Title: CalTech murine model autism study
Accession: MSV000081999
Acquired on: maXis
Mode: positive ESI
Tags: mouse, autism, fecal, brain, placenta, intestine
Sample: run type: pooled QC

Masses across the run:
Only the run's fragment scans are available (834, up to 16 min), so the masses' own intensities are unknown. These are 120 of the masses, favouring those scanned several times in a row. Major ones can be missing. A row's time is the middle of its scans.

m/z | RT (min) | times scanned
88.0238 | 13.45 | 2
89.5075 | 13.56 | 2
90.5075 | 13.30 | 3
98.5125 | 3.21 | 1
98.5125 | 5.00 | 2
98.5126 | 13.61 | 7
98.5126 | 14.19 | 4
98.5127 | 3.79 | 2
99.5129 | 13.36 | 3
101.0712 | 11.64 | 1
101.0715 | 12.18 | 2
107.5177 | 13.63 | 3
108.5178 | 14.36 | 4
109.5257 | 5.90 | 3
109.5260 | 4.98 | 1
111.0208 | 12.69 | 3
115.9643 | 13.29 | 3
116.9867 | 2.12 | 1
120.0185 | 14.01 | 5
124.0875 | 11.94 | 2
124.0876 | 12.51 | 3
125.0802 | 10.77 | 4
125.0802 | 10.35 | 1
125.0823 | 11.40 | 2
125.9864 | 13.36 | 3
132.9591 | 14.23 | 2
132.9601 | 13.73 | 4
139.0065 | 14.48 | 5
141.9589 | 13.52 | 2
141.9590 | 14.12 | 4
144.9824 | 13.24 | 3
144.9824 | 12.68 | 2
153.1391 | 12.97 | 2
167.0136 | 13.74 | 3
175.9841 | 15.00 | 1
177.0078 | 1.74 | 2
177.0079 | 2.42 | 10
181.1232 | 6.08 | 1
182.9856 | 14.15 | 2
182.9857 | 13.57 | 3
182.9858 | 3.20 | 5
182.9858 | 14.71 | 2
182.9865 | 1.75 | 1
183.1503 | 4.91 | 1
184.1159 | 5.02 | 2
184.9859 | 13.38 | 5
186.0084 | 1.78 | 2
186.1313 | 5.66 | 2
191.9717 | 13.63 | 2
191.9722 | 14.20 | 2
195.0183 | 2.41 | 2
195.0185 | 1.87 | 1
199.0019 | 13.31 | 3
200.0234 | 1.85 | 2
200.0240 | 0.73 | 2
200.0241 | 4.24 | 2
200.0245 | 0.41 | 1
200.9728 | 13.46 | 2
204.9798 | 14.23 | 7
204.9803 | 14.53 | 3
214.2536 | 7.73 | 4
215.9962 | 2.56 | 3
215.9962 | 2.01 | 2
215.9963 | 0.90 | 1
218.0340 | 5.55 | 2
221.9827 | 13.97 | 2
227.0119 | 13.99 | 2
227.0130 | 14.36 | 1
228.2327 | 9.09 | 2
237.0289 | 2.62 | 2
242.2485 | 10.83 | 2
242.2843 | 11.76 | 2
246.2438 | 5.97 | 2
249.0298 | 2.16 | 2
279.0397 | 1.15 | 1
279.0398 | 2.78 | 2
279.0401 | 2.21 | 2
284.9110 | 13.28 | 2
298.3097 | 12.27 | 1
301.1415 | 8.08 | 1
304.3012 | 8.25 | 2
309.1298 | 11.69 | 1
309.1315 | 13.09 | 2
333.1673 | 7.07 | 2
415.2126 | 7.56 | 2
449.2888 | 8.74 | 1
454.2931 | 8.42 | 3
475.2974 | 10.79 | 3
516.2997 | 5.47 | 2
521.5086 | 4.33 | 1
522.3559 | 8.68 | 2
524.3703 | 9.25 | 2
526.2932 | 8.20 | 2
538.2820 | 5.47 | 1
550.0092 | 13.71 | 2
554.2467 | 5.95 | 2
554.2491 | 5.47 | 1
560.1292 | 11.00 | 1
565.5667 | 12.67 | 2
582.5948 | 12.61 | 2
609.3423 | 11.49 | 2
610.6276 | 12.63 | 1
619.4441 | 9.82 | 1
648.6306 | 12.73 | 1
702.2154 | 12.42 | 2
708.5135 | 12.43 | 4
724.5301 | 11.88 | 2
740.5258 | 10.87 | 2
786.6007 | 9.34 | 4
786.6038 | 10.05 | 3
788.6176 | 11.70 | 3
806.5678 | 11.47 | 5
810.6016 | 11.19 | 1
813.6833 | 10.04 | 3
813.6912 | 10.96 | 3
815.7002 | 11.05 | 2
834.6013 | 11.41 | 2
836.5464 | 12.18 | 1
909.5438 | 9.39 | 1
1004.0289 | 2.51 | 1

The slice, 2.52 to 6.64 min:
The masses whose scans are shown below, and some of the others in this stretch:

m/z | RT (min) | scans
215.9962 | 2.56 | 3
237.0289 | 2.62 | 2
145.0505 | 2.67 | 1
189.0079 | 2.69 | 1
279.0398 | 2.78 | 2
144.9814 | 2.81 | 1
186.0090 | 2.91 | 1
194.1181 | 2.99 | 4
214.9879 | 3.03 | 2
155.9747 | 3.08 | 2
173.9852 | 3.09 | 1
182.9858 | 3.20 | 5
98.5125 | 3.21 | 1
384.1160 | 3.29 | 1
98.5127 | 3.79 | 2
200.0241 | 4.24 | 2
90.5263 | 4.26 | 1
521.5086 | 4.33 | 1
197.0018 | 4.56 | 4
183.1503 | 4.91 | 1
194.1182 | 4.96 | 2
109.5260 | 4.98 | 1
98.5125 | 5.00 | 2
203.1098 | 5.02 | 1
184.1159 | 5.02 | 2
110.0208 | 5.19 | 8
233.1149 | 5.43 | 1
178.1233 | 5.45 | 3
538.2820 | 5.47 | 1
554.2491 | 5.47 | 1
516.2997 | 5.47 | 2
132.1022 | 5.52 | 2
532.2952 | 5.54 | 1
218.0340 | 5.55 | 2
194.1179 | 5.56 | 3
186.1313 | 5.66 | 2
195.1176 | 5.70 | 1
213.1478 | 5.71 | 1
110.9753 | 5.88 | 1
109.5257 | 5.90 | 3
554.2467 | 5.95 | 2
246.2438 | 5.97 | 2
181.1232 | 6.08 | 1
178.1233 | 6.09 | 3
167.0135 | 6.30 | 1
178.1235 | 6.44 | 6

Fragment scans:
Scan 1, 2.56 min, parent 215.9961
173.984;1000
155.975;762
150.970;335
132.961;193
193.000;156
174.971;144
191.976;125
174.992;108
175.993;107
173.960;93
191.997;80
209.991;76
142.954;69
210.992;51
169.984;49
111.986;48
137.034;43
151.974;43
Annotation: Likely inorganic or metal-containing ion. Estimated probability 0.80.

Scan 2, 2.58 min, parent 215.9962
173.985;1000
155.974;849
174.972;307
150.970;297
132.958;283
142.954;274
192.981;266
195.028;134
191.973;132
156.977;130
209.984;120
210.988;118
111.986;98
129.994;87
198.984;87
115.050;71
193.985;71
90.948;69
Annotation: Likely inorganic or metal-containing ion. Estimated probability 0.80.

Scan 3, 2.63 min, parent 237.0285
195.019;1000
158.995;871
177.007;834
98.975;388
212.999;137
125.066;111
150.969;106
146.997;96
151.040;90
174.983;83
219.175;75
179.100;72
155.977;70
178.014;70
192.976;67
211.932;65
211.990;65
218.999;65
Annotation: Likely metal adduct ion. A better scan would help confirm this. Estimated probability 0.80.

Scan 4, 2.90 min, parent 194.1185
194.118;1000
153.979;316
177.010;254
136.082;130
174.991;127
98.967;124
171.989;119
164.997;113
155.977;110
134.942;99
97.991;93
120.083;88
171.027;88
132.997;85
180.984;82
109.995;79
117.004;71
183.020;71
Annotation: Tentative composition C11H16NO2+. A better scan would help confirm this. Some main peaks are unassigned, so the spectrum may be mixed.

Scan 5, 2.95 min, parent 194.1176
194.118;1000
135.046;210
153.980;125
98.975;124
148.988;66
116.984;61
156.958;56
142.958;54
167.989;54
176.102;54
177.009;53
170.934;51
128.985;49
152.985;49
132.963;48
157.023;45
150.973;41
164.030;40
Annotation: Tentative composition C11H16NO2+.

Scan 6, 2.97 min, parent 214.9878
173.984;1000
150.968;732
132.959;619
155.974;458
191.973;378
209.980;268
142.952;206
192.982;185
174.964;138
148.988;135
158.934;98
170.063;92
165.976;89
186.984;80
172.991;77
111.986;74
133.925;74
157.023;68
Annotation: Likely inorganic or metal-containing ion. A better scan would help confirm this. Estimated probability 0.77.

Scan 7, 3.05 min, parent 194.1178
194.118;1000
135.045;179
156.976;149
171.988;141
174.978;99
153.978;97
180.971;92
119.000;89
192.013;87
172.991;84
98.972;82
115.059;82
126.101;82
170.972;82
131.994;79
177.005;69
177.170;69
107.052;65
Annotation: Tentative composition C11H16NO2+.

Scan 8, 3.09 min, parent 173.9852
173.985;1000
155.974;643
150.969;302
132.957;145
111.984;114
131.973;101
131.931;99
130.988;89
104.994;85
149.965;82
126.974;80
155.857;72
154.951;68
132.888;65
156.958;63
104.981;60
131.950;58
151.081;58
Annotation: Likely formula C5H3NO4S ([M+H]+, ion C5H4NO4S+).

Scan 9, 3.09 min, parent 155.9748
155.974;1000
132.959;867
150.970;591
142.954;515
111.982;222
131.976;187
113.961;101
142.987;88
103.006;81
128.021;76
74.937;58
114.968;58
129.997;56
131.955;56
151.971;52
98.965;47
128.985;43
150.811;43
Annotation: Likely inorganic or metal-containing ion. Estimated probability 0.80.

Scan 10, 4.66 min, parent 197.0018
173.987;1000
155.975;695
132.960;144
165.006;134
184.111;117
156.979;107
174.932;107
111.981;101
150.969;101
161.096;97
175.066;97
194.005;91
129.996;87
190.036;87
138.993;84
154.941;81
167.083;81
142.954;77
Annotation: Likely inorganic or metal-containing ion. Estimated probability 0.80.

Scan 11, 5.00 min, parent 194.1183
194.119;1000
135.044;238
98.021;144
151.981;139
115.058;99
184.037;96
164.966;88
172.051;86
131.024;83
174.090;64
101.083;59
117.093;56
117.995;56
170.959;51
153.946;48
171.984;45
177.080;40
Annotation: Tentative composition C11H16NO2+. A better scan would help confirm this.

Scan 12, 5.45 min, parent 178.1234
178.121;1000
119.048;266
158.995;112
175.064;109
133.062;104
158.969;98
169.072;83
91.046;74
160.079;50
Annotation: Ion formula C11H16NO+; adduct and structure open. A better scan would help confirm this.

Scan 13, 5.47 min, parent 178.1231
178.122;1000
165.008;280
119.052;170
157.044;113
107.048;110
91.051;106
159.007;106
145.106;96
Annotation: Tentative composition C11H16NO+.

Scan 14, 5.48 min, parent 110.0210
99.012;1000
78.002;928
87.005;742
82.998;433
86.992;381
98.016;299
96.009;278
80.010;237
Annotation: Mass differences fit CH2O to 80.010.

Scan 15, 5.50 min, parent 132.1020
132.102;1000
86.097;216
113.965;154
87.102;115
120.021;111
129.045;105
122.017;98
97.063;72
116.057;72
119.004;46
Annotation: Likely formula C6H13NO2 ([M+H]+, ion C6H14NO2+).

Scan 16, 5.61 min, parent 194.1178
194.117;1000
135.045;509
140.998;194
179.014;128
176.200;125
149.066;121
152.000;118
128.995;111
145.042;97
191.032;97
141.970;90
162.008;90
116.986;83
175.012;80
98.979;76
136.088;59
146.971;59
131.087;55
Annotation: Tentative composition C11H16NO2+.

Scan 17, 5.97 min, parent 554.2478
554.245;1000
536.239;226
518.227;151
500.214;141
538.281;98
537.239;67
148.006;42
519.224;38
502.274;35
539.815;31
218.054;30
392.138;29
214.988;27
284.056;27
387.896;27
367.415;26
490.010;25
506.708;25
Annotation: Mass differences fit H2O to 536.239, 2 H2O to 518.227, 3 H2O to 500.214.

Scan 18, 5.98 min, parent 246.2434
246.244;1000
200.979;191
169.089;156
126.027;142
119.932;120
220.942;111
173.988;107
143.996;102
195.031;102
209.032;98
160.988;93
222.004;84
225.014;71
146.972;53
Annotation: Tentative composition C14H32NO2+. A better scan would help confirm this.

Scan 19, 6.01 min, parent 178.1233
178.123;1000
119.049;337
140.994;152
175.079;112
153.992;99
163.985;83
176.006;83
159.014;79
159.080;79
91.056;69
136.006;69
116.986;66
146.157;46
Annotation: Ion formula C11H16NO+; adduct and structure open. A better scan would help confirm this.

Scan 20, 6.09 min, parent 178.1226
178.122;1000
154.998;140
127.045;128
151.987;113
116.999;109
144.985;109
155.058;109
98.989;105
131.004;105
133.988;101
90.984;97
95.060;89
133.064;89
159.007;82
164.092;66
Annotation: Ion formula C11H16NO+; adduct and structure open. A better scan would help confirm this.

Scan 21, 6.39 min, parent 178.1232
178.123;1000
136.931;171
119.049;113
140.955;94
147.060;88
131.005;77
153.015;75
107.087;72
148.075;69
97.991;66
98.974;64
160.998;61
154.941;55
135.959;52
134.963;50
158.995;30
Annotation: Tentative composition C11H16NO+. A better scan would help confirm this.

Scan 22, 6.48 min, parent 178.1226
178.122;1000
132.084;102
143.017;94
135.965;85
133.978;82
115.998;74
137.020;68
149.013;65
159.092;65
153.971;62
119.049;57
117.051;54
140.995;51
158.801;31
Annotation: Tentative composition C11H16NO+. A better scan would help confirm this.

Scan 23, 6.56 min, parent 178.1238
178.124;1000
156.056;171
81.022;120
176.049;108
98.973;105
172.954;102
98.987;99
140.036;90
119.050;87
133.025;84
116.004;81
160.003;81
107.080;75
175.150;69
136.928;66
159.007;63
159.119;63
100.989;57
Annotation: Tentative composition C11H16NO+. A better scan would help confirm this.

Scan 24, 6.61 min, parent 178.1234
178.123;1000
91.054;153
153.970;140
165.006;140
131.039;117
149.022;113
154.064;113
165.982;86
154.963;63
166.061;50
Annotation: Tentative composition C11H16NO+. A better scan would help confirm this.

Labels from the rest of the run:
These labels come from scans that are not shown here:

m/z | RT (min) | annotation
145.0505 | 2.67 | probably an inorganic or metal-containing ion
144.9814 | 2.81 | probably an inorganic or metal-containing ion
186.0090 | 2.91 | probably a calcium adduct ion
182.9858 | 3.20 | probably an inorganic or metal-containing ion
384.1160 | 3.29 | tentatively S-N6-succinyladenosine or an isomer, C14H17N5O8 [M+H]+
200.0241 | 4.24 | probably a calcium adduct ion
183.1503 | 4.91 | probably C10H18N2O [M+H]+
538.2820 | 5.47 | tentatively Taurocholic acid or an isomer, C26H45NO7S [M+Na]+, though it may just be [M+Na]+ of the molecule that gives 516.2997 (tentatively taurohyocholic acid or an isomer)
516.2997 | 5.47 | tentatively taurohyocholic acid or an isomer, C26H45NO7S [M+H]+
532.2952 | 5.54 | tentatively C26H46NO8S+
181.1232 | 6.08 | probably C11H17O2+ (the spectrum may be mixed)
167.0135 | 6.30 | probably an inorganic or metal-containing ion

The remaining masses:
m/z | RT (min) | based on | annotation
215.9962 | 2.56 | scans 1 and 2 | probably an inorganic or metal-containing ion
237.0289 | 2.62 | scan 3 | probably a metal adduct ion
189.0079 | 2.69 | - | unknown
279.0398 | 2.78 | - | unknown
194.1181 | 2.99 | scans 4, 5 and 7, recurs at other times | tentatively C11H16NO2+ (the spectrum may be mixed) (perhaps background, or a peak's tail)
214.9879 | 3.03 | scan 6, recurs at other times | probably an inorganic or metal-containing ion (perhaps background, or a peak's tail)
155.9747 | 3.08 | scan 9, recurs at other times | probably an inorganic or metal-containing ion (perhaps background, or a peak's tail)
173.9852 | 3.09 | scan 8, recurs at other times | probably C5H3NO4S [M+H]+ (perhaps background, or a peak's tail)
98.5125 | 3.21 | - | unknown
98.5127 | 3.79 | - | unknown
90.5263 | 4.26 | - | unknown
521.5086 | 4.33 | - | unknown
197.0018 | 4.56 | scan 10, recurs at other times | probably an inorganic or metal-containing ion (perhaps background, or a peak's tail)
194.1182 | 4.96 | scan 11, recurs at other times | tentatively C11H16NO2+ (perhaps background, or a peak's tail)
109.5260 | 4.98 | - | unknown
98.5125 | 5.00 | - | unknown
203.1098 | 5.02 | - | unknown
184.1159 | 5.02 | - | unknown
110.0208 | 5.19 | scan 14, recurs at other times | unknown (perhaps background, or a peak's tail)
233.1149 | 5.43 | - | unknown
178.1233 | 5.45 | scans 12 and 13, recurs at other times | probably C11H16NO+ (perhaps background, or a peak's tail)
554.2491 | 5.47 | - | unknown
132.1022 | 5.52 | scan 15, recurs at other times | probably C6H13NO2 [M+H]+ (perhaps background, or a peak's tail)
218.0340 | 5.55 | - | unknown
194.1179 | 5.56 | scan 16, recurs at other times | tentatively C11H16NO2+ (perhaps background, or a peak's tail)
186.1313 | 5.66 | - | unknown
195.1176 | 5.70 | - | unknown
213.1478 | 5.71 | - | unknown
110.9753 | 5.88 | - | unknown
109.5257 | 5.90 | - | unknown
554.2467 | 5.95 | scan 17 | unknown
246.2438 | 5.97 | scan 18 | tentatively C14H32NO2+
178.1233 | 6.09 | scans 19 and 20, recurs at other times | probably C11H16NO+ (perhaps background, or a peak's tail)
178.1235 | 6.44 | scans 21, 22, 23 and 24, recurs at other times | tentatively C11H16NO+ (perhaps background, or a peak's tail)